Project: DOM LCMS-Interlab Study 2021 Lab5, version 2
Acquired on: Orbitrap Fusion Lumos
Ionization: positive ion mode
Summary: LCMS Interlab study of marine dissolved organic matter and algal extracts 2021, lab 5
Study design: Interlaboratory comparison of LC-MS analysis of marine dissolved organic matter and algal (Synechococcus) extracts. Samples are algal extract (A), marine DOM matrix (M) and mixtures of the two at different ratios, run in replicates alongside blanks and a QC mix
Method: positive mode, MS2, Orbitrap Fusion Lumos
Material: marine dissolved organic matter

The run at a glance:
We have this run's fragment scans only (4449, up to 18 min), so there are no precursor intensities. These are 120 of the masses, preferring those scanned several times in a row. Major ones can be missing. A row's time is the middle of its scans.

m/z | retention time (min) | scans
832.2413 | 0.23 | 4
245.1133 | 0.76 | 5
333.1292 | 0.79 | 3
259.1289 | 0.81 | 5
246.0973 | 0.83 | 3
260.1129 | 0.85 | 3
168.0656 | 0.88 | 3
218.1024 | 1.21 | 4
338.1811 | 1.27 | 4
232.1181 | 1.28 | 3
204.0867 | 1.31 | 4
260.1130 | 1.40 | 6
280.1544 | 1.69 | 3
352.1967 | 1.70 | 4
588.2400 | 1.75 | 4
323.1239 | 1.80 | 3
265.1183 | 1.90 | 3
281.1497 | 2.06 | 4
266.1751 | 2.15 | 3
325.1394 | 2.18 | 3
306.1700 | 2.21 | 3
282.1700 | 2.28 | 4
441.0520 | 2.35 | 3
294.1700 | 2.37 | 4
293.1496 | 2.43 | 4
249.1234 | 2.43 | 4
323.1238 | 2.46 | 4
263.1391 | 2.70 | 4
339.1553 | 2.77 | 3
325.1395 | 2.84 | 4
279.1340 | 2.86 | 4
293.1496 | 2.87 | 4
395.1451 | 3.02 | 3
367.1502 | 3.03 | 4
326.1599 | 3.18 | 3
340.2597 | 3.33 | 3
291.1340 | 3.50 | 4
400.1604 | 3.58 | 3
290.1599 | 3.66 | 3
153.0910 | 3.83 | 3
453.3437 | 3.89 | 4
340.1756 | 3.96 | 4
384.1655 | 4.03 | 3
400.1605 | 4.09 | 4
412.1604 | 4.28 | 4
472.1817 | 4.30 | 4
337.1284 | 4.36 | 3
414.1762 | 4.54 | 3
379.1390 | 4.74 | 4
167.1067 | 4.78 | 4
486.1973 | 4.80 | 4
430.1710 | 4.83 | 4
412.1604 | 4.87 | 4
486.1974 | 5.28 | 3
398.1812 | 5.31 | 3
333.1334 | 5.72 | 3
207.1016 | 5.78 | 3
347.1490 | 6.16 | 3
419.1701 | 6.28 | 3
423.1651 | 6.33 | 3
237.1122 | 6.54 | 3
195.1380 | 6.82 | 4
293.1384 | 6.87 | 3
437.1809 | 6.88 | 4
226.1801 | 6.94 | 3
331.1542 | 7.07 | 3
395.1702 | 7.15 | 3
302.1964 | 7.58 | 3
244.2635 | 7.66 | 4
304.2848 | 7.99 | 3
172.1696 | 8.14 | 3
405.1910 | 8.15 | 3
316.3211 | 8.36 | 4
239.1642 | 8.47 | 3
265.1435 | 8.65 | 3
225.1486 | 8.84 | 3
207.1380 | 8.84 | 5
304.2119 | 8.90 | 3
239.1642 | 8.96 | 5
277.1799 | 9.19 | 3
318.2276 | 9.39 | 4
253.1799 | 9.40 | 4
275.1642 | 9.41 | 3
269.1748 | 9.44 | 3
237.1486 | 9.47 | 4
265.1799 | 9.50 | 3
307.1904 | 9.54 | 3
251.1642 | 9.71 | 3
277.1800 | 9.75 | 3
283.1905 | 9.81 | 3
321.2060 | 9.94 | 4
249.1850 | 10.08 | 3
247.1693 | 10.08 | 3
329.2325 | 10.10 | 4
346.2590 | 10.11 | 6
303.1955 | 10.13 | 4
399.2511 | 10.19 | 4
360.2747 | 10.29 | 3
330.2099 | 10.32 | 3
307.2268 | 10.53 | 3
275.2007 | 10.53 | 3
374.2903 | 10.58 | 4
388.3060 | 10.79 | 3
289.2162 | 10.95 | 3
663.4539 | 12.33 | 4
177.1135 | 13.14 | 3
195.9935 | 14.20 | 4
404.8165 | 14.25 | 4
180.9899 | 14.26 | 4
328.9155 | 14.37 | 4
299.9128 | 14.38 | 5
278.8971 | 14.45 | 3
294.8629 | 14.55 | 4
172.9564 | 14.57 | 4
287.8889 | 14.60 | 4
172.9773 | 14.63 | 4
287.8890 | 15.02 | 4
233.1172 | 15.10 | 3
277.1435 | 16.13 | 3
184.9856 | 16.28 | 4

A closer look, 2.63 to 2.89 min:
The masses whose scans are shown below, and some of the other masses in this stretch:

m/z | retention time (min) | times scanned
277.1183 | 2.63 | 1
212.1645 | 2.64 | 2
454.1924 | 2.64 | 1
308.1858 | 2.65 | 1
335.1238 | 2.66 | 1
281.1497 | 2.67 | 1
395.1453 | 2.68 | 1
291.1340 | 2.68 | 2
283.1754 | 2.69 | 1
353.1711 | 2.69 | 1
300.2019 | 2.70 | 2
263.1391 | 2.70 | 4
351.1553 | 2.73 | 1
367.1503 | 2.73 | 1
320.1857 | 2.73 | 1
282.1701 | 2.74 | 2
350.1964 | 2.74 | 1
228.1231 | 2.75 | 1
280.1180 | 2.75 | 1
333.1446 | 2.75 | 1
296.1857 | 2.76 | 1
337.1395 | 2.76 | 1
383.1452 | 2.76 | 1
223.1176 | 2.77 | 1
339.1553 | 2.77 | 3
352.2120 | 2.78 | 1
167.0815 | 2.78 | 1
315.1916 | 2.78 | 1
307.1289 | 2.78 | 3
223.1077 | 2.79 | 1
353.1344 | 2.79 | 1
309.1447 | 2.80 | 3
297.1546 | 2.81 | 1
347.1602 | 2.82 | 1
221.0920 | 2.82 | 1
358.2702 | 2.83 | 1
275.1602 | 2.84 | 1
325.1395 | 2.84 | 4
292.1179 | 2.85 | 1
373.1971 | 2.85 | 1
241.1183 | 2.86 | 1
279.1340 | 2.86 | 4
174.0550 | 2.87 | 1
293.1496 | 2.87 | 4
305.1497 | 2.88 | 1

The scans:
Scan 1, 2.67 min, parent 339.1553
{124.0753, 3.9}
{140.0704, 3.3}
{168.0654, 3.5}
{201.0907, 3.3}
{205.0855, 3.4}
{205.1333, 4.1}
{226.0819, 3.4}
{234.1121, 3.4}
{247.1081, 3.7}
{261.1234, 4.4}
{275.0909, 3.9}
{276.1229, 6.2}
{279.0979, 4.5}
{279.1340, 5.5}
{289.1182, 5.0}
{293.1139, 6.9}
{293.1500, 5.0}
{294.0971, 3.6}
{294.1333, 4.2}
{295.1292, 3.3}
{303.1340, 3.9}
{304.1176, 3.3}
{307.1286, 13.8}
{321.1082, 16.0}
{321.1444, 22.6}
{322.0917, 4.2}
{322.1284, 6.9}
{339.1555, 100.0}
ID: The ion is C16H23N2O6+. Estimated probability 0.94.
Peak assignments:
339.1555 C16H23N2O6+ (precursor)
322.1284 C16H20NO6+ (NH3 lost)
321.1444 C16H21N2O5+ (H2O lost)
307.1286 C15H19N2O5+ (CH4O lost)
304.1176 C16H18NO5+ (H2O + NH3 lost)
303.1340 C16H19N2O4+ (2 H2O lost)
295.1292 C14H19N2O5+ (C2H4O lost)
294.1333 C15H20NO5+ (CH3NO lost)
294.0971 C14H16NO6+ (C2H7N lost)
289.1182 C15H17N2O4+
279.1340 C14H19N2O4+ (C2H4O2 lost)
279.0979 C13H15N2O5+ (C3H8O lost)
276.1229 C15H18NO4+ (CH5NO2 lost)
275.0909 C15H15O5+
261.1234 C14H17N2O3+ (C2H6O3 lost)
247.1081 C13H15N2O3+ (C3H8O3 lost)
234.1121 C13H16NO3+ (C3H7NO3 lost)
205.1333 C12H17N2O+ (C4H6O5 lost)
205.0855 C12H13O3+ (C4H10N2O3 lost)
201.0907 C13H13O2+ (C3H10N2O4 lost)
168.0654 C8H10NO3+ (C8H13NO3 lost)
140.0704 C7H10NO2+ (C9H13NO4 lost)
124.0753 C7H10NO+
Chance of each structure for C16H22N2O6 [M+H]+:
Pyriferine b, C=C1CCC(OC)C(=O)C1=C(O)C1(C)NC(=O)CCC(N)C(=O)O1 0.13
something else 0.87

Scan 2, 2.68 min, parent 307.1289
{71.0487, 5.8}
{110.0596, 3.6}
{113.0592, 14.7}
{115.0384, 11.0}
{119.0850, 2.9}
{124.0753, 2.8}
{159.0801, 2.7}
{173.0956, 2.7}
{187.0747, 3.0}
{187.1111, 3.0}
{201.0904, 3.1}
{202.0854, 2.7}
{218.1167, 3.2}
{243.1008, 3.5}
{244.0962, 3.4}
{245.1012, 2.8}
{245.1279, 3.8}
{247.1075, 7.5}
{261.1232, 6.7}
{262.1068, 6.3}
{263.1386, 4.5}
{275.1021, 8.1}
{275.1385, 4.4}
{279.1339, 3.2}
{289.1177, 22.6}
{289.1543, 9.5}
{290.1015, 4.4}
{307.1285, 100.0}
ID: The ion is C15H19N2O5+. Possibly formed in the source. Estimated probability 0.98.
Peak assignments:
307.1285 C15H19N2O5+ (precursor)
290.1015 C15H16NO5+ (NH3 lost)
289.1177 C15H17N2O4+ (H2O lost)
279.1339 C14H19N2O4+ (CO lost)
275.1021 C14H15N2O4+ (CH4O lost)
263.1386 C14H19N2O3+ (CO2 lost)
262.1068 C14H16NO4+ (CH3NO lost)
261.1232 C14H17N2O3+ (CH2O2 lost)
247.1075 C13H15N2O3+ (C2H4O2 lost)
245.1279 C14H17N2O2+ (CH2O3 lost)
244.0962 C14H14NO3+ (CH5NO2 lost)
218.1167 C13H16NO2+ (C2H3NO3 lost)
202.0854 C12H12NO2+ (C3H7NO3 lost)
201.0904 C13H13O2+ (C2H6N2O3 lost)
187.1111 C13H15O+ (C2H4N2O4 lost)
187.0747 C12H11O2+ (C3H8N2O3 lost)
173.0956 C12H13O+ (C3H6N2O4 lost)
159.0801 C11H11O+ (C4H8N2O4 lost)
124.0753 C7H10NO+ (C8H9NO4 lost)
119.0850 C9H11+ (C6H8N2O5 lost)
115.0384 C5H7O3+ (C10H12N2O2 lost)
113.0592 C6H9O2+ (C9H10N2O3 lost)
110.0596 C6H8NO+ (C9H11NO4 lost)
71.0487 C4H7O+

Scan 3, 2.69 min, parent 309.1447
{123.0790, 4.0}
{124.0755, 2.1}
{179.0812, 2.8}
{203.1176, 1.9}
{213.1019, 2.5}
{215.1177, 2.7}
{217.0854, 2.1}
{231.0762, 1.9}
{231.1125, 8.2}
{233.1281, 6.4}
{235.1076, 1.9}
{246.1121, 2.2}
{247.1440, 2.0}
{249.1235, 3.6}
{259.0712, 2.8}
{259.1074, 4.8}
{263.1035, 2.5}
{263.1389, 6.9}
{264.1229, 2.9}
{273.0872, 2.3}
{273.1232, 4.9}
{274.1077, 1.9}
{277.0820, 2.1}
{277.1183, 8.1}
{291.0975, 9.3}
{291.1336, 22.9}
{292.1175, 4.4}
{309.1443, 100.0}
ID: The ion is C15H21N2O5+. Estimated probability 1.00.
Peak assignments:
309.1443 C15H21N2O5+ (precursor)
292.1175 C15H18NO5+ (NH3 lost)
291.1336 C15H19N2O4+ (H2O lost)
277.1183 C14H17N2O4+ (CH4O lost)
274.1077 C15H16NO4+ (H2O + NH3 lost)
273.1232 C15H17N2O3+ (2 H2O lost)
264.1229 C14H18NO4+ (CH3NO lost)
263.1389 C14H19N2O3+ (CH2O2 lost)
259.1074 C14H15N2O3+
249.1235 C13H17N2O3+ (C2H4O2 lost)
247.1440 C14H19N2O2+ (CH2O3 lost)
246.1121 C14H16NO3+ (CH5NO2 lost)
235.1076 C12H15N2O3+ (C3H6O2 lost)
233.1281 C13H17N2O2+ (C2H4O3 lost)
231.1125 C13H15N2O2+ (C2H6O3 lost)
231.0762 C12H11N2O3+
217.0854 C13H13O3+ (C2H8N2O2 lost)
215.1177 C13H15N2O+ (C2H6O4 lost)
213.1019 C13H13N2O+
203.1176 C12H15N2O+ (C3H6O4 lost)
179.0812 C9H11N2O2+ (C6H10O3 lost)
124.0755 C7H10NO+ (C8H11NO4 lost)

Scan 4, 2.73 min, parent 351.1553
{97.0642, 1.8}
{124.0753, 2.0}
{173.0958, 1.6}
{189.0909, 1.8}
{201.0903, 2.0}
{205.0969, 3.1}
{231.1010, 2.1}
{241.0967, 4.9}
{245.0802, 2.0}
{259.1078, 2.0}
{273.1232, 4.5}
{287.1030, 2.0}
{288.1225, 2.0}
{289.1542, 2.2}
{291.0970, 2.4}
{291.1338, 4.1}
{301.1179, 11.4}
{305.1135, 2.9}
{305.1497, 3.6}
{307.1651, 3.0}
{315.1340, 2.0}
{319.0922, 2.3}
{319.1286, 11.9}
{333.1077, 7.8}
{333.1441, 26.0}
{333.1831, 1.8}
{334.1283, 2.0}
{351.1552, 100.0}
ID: Ion formula probably C17H23N2O6+. Estimated probability 0.75.
Peak assignments:
351.1552 C17H23N2O6+ (precursor)
334.1283 C17H20NO6+ (NH3 lost)
333.1441 C17H21N2O5+ (H2O lost)
319.1286 C16H19N2O5+ (CH4O lost)
315.1340 C17H19N2O4+ (2 H2O lost)
307.1651 C16H23N2O4+ (CO2 lost)
305.1497 C16H21N2O4+ (CH2O2 lost)
305.1135 C15H17N2O5+ (C2H6O lost)
301.1179 C16H17N2O4+
291.1338 C15H19N2O4+ (C2H4O2 lost)
291.0970 C14H15N2O5+ (C3H8O lost)
289.1542 C16H21N2O3+ (CH2O3 lost)
288.1225 C16H18NO4+ (CH5NO2 lost)
287.1030 C15H15N2O4+
273.1232 C15H17N2O3+ (C2H6O3 lost)
259.1078 C14H15N2O3+ (C3H8O3 lost)
245.0802 C14H13O4+ (C3H10N2O2 lost)
241.0967 C14H13N2O2+
231.1010 C14H15O3+ (C3H8N2O3 lost)
205.0969 C11H13N2O2+ (C6H10O4 lost)
201.0903 C13H13O2+ (C4H10N2O4 lost)
189.0909 C12H13O2+ (C5H10N2O4 lost)
173.0958 C12H13O+ (C5H10N2O5 lost)
124.0753 C7H10NO+
97.0642 C6H9O+

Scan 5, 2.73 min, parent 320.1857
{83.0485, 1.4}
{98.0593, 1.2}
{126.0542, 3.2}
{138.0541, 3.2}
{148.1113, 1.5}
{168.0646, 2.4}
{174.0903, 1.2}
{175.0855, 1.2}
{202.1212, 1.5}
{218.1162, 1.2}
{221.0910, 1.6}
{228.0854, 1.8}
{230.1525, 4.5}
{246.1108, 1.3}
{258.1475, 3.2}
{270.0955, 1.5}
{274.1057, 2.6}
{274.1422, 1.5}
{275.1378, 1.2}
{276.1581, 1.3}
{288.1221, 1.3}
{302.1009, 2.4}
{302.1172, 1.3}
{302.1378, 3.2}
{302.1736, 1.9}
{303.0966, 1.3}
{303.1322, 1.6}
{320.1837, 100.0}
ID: Likely formula C18H25NO4 ([M+H]+, ion C18H26NO4+). Estimated probability 0.72.
Peak assignments:
320.1837 C18H26NO4+ (precursor)
302.1736 C18H24NO3+ (H2O lost)
276.1581 C16H22NO3+ (C2H4O lost)
274.1422 C16H20NO3+ (C2H6O lost)
258.1475 C16H20NO2+ (C2H6O2 lost)
230.1525 C15H20NO+ (C3H6O3 lost)
218.1162 C13H16NO2+ (C5H10O2 lost)
174.0903 C11H12NO+ (C7H14O3 lost)
168.0646 C8H10NO3+ (C10H16O lost)
148.1113 C10H14N+ (C8H12O4 lost)
138.0541 C7H8NO2+ (C11H18O2 lost)
126.0542 C6H8NO2+ (C12H18O2 lost)
98.0593 C5H8NO+
83.0485 C5H7O+

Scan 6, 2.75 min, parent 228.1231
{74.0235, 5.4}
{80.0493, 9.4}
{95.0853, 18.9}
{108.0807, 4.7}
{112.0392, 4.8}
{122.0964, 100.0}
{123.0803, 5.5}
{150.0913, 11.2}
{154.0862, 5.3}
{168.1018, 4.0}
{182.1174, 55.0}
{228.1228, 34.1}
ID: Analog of kainic acid (C=C(C)C1CNC(C(=O)O)C1CC(=O)O); mass difference +14.0157, +CH2. That gives C11H17NO4 ([M+H]+). The formula is firmer than the structure.
Peak assignments:
228.1228 C11H18NO4+ (precursor)
182.1174 C10H16NO2+ (CH2O2 lost)
168.1018 C9H14NO2+ (C2H4O2 lost)
154.0862 C8H12NO2+ (C3H6O2 lost)
150.0913 C9H12NO+ (C2H6O3 lost)
123.0803 C8H11O+ (C3H7NO3 lost)
122.0964 C8H12N+ (C3H6O4 lost)
112.0392 C5H6NO2+ (C6H12O2 lost)
108.0807 C7H10N+ (C4H8O4 lost)
95.0853 C7H11+ (C4H7NO4 lost)
80.0493 C5H6N+ (C6H12O4 lost)
74.0235 C2H4NO2+ (C9H14O2 lost)

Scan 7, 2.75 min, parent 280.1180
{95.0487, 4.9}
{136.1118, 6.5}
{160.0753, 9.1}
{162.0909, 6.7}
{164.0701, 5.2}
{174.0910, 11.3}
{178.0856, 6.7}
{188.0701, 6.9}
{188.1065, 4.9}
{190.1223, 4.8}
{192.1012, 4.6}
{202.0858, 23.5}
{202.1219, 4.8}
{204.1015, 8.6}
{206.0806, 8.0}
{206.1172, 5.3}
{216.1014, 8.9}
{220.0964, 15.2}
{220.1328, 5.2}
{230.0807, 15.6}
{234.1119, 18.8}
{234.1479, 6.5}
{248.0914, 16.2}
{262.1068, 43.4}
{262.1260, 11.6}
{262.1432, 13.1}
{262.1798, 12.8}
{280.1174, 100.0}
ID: The ion is C14H18NO5+. Estimated probability 1.00.
Peak assignments:
280.1174 C14H18NO5+ (precursor)
262.1068 C14H16NO4+ (H2O lost)
248.0914 C13H14NO4+ (CH4O lost)
234.1119 C13H16NO3+ (CH2O2 lost)
230.0807 C13H12NO3+
220.0964 C12H14NO3+ (C2H4O2 lost)
216.1014 C13H14NO2+ (CH2O2 + H2O lost)
206.1172 C12H16NO2+ (C2H2O3 lost)
206.0806 C11H12NO3+ (C3H6O2 lost)
204.1015 C12H14NO2+ (C2H4O3 lost)
202.1219 C13H16NO+ (CH2O4 lost)
202.0858 C12H12NO2+ (C2H6O3 lost)
192.1012 C11H14NO2+ (C3H4O3 lost)
190.1223 C12H16NO+ (C2H2O4 lost)
188.1065 C12H14NO+ (C2H4O4 lost)
188.0701 C11H10NO2+ (C3H8O3 lost)
178.0856 C10H12NO2+ (C4H6O3 lost)
174.0910 C11H12NO+ (C3H6O4 lost)
164.0701 C9H10NO2+ (C5H8O3 lost)
162.0909 C10H12NO+ (C4H6O4 lost)
160.0753 C10H10NO+ (C4H8O4 lost)
136.1118 C9H14N+ (C5H4O5 lost)
95.0487 C6H7O+ (C8H11NO4 lost)

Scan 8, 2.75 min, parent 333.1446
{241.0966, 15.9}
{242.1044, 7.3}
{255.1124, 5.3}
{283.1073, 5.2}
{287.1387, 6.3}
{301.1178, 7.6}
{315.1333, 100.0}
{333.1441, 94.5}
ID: The ion is C17H21N2O5+. Estimated probability 1.00.
Peak assignments:
333.1441 C17H21N2O5+ (precursor)
315.1333 C17H19N2O4+ (H2O lost)
301.1178 C16H17N2O4+ (CH4O lost)
287.1387 C16H19N2O3+ (CH2O2 lost)
283.1073 C16H15N2O3+
255.1124 C15H15N2O2+ (C2H6O3 lost)
241.0966 C14H13N2O2+ (C3H8O3 lost)

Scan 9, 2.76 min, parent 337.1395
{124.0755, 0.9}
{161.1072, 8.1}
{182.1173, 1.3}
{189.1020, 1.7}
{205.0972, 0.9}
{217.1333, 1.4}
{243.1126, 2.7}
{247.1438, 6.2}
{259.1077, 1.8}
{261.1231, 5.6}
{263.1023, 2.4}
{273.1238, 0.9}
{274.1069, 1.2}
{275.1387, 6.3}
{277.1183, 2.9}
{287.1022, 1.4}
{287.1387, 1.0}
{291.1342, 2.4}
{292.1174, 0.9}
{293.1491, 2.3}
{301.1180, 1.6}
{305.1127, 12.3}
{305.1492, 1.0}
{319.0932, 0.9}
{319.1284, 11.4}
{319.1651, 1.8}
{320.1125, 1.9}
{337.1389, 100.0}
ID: The ion is C16H21N2O6+. Estimated probability 1.00.
Peak assignments:
337.1389 C16H21N2O6+ (precursor)
320.1125 C16H18NO6+ (NH3 lost)
319.1284 C16H19N2O5+ (H2O lost)
305.1127 C15H17N2O5+ (CH4O lost)
301.1180 C16H17N2O4+ (2 H2O lost)
293.1491 C15H21N2O4+ (CO2 lost)
292.1174 C15H18NO5+ (CH3NO lost)
291.1342 C15H19N2O4+ (CH2O2 lost)
287.1022 C15H15N2O4+
277.1183 C14H17N2O4+ (C2H4O2 lost)
275.1387 C15H19N2O3+ (CH2O3 lost)
274.1069 C15H16NO4+ (CH5NO2 lost)
263.1023 C13H15N2O4+ (C3H6O2 lost)
261.1231 C14H17N2O3+ (C2H4O3 lost)
259.1077 C14H15N2O3+ (C2H6O3 lost)
247.1438 C14H19N2O2+ (C2H2O4 lost)
243.1126 C14H15N2O2+ (C2H6O4 lost)
217.1333 C13H17N2O+ (C3H4O5 lost)
205.0972 C11H13N2O2+ (C5H8O4 lost)
189.1020 C11H13N2O+ (C5H8O5 lost)
182.1173 C10H16NO2+ (C6H5NO4 lost)
161.1072 C10H13N2+ (C6H8O6 lost)
124.0755 C7H10NO+

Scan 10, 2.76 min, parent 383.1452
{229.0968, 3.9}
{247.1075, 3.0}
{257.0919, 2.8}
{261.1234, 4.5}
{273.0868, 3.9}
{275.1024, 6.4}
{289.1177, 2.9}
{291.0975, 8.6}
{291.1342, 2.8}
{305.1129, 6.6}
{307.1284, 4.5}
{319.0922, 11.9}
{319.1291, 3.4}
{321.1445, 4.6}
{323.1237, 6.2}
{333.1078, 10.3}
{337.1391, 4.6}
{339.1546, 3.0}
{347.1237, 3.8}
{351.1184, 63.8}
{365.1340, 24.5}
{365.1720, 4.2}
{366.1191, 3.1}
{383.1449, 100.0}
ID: Likely formula C17H22N2O8 ([M+H]+, ion C17H23N2O8+). Estimated probability 0.93.
Peak assignments:
383.1449 C17H23N2O8+ (precursor)
365.1340 C17H21N2O7+ (H2O lost)
351.1184 C16H19N2O7+ (CH4O lost)
347.1237 C17H19N2O6+ (2 H2O lost)
339.1546 C16H23N2O6+ (CO2 lost)
337.1391 C16H21N2O6+ (CH2O2 lost)
333.1078 C16H17N2O6+
323.1237 C15H19N2O6+ (C2H4O2 lost)
321.1445 C16H21N2O5+ (CH2O3 lost)
319.1291 C16H19N2O5+ (CH2O2 + H2O lost)
319.0922 C15H15N2O6+
307.1284 C15H19N2O5+ (C2H4O3 lost)
305.1129 C15H17N2O5+ (C2H6O3 lost)
291.1342 C15H19N2O4+ (C2H4O4 lost)
291.0975 C14H15N2O5+ (C3H8O3 lost)
289.1177 C15H17N2O4+ (C2H6O4 lost)
275.1024 C14H15N2O4+ (C3H8O4 lost)
273.0868 C14H13N2O4+
261.1234 C14H17N2O3+ (C3H6O5 lost)
257.0919 C14H13N2O3+
247.1075 C13H15N2O3+ (C4H8O5 lost)
229.0968 C13H13N2O2+ (C4H10O6 lost)

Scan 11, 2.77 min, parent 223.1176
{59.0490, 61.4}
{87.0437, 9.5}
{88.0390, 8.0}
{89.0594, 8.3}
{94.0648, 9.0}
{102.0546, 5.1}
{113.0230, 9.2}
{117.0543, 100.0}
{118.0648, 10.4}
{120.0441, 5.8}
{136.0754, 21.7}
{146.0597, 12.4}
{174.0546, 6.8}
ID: Likely formula C9H18O6 ([M+H]+, ion C9H19O6+). Estimated probability 0.99.
Peak assignments:
117.0543 C5H9O3+ (C4H10O3 lost)
113.0230 C5H5O3+
89.0594 C4H9O2+ (C5H10O4 lost)
87.0437 C4H7O2+ (C5H12O4 lost)
59.0490 C3H7O+ (C6H12O5 lost)

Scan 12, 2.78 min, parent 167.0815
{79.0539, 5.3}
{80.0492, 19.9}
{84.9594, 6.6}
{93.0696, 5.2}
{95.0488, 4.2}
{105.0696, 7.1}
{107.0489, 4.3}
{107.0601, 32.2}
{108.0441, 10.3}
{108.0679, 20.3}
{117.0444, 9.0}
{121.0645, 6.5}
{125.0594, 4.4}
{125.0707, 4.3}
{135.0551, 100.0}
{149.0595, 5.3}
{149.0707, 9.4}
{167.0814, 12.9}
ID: Likely formula C8H10N2O2 ([M+H]+, ion C8H11N2O2+). Estimated probability 0.97.
Peak assignments:
167.0814 C8H11N2O2+ (precursor)
149.0707 C8H9N2O+ (H2O lost)
135.0551 C7H7N2O+ (CH4O lost)
125.0707 C6H9N2O+ (C2H2O lost)
125.0594 C7H9O2+ (CH2N2 lost)
117.0444 C7H5N2+
108.0679 C6H8N2+•
108.0441 C6H6NO+ (C2H5NO lost)
107.0601 C6H7N2+ (C2H4O2 lost)
107.0489 C7H7O+ (CH4N2O lost)
95.0488 C6H7O+ (C2H4N2O lost)
93.0696 C7H9+ (CH2N2O2 lost)
80.0492 C5H6N+ (C3H5NO2 lost)
79.0539 C6H7+ (C2H4N2O2 lost)

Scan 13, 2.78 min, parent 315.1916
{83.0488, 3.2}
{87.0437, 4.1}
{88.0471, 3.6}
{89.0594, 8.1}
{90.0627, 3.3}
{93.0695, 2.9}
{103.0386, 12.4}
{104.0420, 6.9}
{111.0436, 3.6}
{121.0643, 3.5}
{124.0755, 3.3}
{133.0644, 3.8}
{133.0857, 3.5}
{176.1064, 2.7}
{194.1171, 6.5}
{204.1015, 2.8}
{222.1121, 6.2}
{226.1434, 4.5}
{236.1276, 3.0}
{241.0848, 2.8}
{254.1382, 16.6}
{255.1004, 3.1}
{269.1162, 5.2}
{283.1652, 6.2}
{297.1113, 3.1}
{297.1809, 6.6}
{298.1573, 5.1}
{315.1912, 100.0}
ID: Formula only (level 4): C15H26N2O5, [M+H]+.
Peak assignments:
315.1912 C15H27N2O5+ (precursor)
297.1809 C15H25N2O4+ (H2O lost)
283.1652 C14H23N2O4+ (CH4O lost)
254.1382 C13H20NO4+ (C2H7NO lost)
236.1276 C13H18NO3+
226.1434 C12H20NO3+ (C3H7NO2 lost)
222.1121 C12H16NO3+
204.1015 C12H14NO2+
194.1171 C11H16NO2+ (C4H11NO3 lost)
133.0857 C6H13O3+ (C9H14N2O2 lost)
133.0644 C9H9O+
124.0755 C7H10NO+ (C8H17NO4 lost)
121.0643 C8H9O+ (C7H18N2O4 lost)
111.0436 C6H7O2+
103.0386 C4H7O3+
93.0695 C7H9+
89.0594 C4H9O2+
87.0437 C4H7O2+
83.0488 C5H7O+

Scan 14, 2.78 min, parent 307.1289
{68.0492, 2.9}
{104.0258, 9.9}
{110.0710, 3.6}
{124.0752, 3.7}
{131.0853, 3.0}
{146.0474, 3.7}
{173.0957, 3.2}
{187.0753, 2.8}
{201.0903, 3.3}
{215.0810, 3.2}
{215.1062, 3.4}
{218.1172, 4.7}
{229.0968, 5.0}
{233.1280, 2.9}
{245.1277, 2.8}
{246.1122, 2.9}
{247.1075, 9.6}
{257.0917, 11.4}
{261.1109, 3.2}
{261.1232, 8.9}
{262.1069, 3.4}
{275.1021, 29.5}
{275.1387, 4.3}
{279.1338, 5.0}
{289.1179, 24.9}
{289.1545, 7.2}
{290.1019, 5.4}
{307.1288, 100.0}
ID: The ion is C15H19N2O5+. Estimated probability 1.00.
Peak assignments:
307.1288 C15H19N2O5+ (precursor)
290.1019 C15H16NO5+ (NH3 lost)
289.1179 C15H17N2O4+ (H2O lost)
279.1338 C14H19N2O4+ (CO lost)
275.1021 C14H15N2O4+ (CH4O lost)
262.1069 C14H16NO4+ (CH3NO lost)
261.1232 C14H17N2O3+ (CH2O2 lost)
257.0917 C14H13N2O3+
247.1075 C13H15N2O3+ (C2H4O2 lost)
246.1122 C14H16NO3+ (CH3NO2 lost)
245.1277 C14H17N2O2+ (CH2O3 lost)
233.1280 C13H17N2O2+ (C2H2O3 lost)
229.0968 C13H13N2O2+ (C2H6O3 lost)
218.1172 C13H16NO2+ (C2H3NO3 lost)
215.1062 C14H15O2+ (CH4N2O3 lost)
215.0810 C12H11N2O2+ (C3H8O3 lost)
201.0903 C13H13O2+ (C2H6N2O3 lost)
187.0753 C12H11O2+ (C3H8N2O3 lost)
173.0957 C12H13O+ (C3H6N2O4 lost)
146.0474 C8H6N2O+•
131.0853 C10H11+ (C5H8N2O5 lost)
124.0752 C7H10NO+ (C8H9NO4 lost)
104.0258 C7H4O+•
68.0492 C4H6N+

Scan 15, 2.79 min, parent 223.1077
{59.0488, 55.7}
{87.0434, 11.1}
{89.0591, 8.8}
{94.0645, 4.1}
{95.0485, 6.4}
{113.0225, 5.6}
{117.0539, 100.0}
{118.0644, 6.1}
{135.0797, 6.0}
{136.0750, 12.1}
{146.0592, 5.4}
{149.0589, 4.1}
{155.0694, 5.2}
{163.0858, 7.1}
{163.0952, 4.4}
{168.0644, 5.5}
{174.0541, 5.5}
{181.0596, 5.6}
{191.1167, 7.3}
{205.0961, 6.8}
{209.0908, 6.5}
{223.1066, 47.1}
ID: Likely formula C11H14N2O3 ([M+H]+, ion C11H15N2O3+). Estimated probability 0.93.
Peak assignments:
223.1066 C11H15N2O3+ (precursor)
209.0908 C10H13N2O3+ (CH2 lost)
205.0961 C11H13N2O2+ (H2O lost)
181.0596 C8H9N2O3+ (C3H6 lost)
174.0541 C10H8NO2+
168.0644 C8H10NO3+ (C3H5N lost)
163.0858 C9H11N2O+ (C2H4O2 lost)
155.0694 C8H11O3+ (C3H4N2 lost)
149.0589 C9H9O2+ (C2H6N2O lost)
146.0592 C9H8NO+ (C2H7NO2 lost)
136.0750 C8H10NO+ (C3H5NO2 lost)
135.0797 C9H11O+ (C2H4N2O2 lost)
118.0644 C8H8N+ (C3H7NO3 lost)
117.0539 C5H9O3+ (C6H6N2 lost)
113.0225 C5H5O3+ (C6H10N2 lost)
95.0485 C6H7O+ (C5H8N2O2 lost)
94.0645 C6H8N+ (C5H7NO3 lost)
87.0434 C4H7O2+ (C7H8N2O lost)
59.0488 C3H7O+ (C8H8N2O2 lost)

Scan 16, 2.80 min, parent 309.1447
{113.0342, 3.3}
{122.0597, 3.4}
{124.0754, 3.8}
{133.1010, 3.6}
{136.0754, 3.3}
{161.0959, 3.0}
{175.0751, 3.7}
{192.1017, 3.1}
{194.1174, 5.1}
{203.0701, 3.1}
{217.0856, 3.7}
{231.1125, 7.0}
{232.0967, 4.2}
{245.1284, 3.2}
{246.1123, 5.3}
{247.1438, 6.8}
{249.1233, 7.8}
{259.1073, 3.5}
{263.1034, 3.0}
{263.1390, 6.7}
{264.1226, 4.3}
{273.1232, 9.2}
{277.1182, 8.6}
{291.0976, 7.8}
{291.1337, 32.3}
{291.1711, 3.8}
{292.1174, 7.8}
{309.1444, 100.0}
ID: The ion is C15H21N2O5+. Estimated probability 1.00.
Peak assignments:
309.1444 C15H21N2O5+ (precursor)
292.1174 C15H18NO5+ (NH3 lost)
291.1337 C15H19N2O4+ (H2O lost)
277.1182 C14H17N2O4+ (CH4O lost)
273.1232 C15H17N2O3+ (2 H2O lost)
264.1226 C14H18NO4+ (CH3NO lost)
263.1390 C14H19N2O3+ (CH2O2 lost)
259.1073 C14H15N2O3+
249.1233 C13H17N2O3+ (C2H4O2 lost)
247.1438 C14H19N2O2+ (CH2O3 lost)
246.1123 C14H16NO3+ (CH5NO2 lost)
245.1284 C14H17N2O2+ (CH2O2 + H2O lost)
232.0967 C13H14NO3+ (C2H7NO2 lost)
231.1125 C13H15N2O2+ (C2H6O3 lost)
217.0856 C13H13O3+ (C2H8N2O2 lost)
203.0701 C12H11O3+ (C3H10N2O2 lost)
194.1174 C11H16NO2+ (C4H5NO3 lost)
192.1017 C11H14NO2+ (C4H7NO3 lost)
175.0751 C11H11O2+ (C4H10N2O3 lost)
161.0959 C11H13O+ (C4H8N2O4 lost)
136.0754 C8H10NO+ (C7H11NO4 lost)
133.1010 C10H13+ (C5H8N2O5 lost)
124.0754 C7H10NO+ (C8H11NO4 lost)
122.0597 C7H8NO+ (C8H13NO4 lost)
113.0342 C4H5N2O2+ (C11H16O3 lost)

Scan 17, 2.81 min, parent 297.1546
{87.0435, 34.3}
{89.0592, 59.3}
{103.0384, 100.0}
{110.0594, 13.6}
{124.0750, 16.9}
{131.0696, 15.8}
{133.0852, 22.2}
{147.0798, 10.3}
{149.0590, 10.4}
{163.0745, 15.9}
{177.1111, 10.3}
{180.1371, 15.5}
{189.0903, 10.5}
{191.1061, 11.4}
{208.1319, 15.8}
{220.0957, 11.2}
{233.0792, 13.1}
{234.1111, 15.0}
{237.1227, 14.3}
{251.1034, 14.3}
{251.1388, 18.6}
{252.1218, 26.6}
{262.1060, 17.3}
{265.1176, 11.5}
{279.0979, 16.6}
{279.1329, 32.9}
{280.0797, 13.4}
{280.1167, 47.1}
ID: Ion formula probably C12H25O8+.

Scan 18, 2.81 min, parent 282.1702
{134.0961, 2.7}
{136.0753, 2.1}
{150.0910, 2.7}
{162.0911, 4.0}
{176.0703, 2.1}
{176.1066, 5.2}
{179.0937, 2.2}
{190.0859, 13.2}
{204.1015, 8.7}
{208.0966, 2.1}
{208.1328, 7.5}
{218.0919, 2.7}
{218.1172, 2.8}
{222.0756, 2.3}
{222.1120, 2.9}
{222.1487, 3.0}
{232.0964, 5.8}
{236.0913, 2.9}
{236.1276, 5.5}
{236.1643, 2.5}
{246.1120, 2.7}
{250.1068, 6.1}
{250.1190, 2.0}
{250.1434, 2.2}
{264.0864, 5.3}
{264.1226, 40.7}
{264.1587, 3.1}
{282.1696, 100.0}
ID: Likely formula C15H23NO4 ([M+H]+, ion C15H24NO4+).

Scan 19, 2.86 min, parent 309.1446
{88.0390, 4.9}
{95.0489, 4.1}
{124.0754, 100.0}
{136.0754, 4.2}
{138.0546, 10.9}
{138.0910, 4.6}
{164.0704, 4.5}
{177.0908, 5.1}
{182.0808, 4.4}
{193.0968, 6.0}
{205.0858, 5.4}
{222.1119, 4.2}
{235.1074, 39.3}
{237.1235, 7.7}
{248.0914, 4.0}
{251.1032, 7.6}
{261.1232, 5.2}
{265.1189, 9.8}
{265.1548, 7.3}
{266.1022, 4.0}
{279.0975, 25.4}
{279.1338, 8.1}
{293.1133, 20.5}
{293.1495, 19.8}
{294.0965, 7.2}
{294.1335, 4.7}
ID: The ion is C15H21N2O5+. Estimated probability 0.99.
Peak assignments:
293.1133 C14H17N2O5+ (CH4 lost)
279.1338 C14H19N2O4+ (CH2O lost)
279.0975 C13H15N2O5+ (C2H6 lost)
266.1022 C13H16NO5+ (C2H5N lost)
265.1548 C14H21N2O3+ (CO2 lost)
261.1232 C14H17N2O3+ (CH4O2 lost)
248.0914 C13H14NO4+ (C2H7NO lost)
237.1235 C12H17N2O3+ (C3H4O2 lost)
235.1074 C12H15N2O3+ (C3H6O2 lost)
222.1119 C12H16NO3+ (C3H5NO2 lost)
205.0858 C12H13O3+ (C3H8N2O2 lost)
193.0968 C10H13N2O2+ (C5H8O3 lost)
182.0808 C9H12NO3+ (C6H9NO2 lost)
177.0908 C11H13O2+ (C4H8N2O3 lost)
164.0704 C9H10NO2+ (C6H11NO3 lost)
138.0910 C8H12NO+ (C7H9NO4 lost)
138.0546 C7H8NO2+ (C8H13NO3 lost)
136.0754 C8H10NO+ (C7H11NO4 lost)
124.0754 C7H10NO+ (C8H11NO4 lost)
95.0489 C6H7O+
88.0390 C3H6NO2+

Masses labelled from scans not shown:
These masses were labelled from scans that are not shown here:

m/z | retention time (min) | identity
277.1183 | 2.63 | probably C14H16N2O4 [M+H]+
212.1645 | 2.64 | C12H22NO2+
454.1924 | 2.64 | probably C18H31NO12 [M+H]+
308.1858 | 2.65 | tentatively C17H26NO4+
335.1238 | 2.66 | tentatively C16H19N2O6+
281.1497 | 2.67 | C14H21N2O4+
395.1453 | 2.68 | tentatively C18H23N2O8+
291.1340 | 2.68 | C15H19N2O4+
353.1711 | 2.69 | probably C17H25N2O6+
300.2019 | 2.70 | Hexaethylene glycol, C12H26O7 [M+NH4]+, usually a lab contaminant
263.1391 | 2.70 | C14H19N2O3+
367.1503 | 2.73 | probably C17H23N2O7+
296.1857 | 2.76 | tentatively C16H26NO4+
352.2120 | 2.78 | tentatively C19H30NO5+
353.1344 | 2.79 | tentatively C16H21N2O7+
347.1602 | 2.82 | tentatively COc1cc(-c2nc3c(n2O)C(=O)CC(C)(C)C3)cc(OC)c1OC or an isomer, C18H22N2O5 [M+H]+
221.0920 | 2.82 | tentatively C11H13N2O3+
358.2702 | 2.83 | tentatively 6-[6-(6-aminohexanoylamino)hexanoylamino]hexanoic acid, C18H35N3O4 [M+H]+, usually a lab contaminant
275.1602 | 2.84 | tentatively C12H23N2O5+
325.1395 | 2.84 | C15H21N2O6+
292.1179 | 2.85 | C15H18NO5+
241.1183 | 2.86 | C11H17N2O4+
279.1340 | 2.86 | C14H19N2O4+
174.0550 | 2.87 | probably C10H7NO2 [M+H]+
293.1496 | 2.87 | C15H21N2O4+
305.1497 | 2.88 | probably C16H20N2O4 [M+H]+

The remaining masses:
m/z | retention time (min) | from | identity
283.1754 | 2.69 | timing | probably [M+H]+ of the molecule that gives 300.2019 (Hexaethylene glycol), usually a lab contaminant
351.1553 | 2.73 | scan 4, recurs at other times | tentatively C17H23N2O6+ (perhaps background, or a peak's tail)
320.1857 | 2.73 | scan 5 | probably C18H25NO4 [M+H]+
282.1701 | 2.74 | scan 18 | probably C15H23NO4 [M+H]+
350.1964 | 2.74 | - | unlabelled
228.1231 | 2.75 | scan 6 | probably C11H17NO4 [M+H]+
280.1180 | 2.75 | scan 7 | C14H18NO5+
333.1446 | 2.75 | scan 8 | C17H21N2O5+
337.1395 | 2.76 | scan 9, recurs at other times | C16H21N2O6+ (perhaps background, or a peak's tail)
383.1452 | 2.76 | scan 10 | probably C17H22N2O8 [M+H]+
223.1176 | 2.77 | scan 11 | probably C9H18O6 [M+H]+
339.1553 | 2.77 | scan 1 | C16H23N2O6+
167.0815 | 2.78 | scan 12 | probably C8H10N2O2 [M+H]+
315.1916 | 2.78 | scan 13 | probably C15H26N2O5 [M+H]+
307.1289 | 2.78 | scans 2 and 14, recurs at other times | C15H19N2O5+ (perhaps background, or a peak's tail)
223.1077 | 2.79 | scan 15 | probably C11H14N2O3 [M+H]+
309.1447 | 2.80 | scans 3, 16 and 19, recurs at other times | C15H21N2O5+ (perhaps background, or a peak's tail)
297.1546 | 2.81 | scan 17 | tentatively C12H25O8+
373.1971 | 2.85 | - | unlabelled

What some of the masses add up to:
- At 2.70 min, 2 masses probably come from one molecule, Hexaethylene glycol (C12H26O7), usually a lab contaminant: 300.2019 [M+NH4]+ and 283.1754 [M+H]+.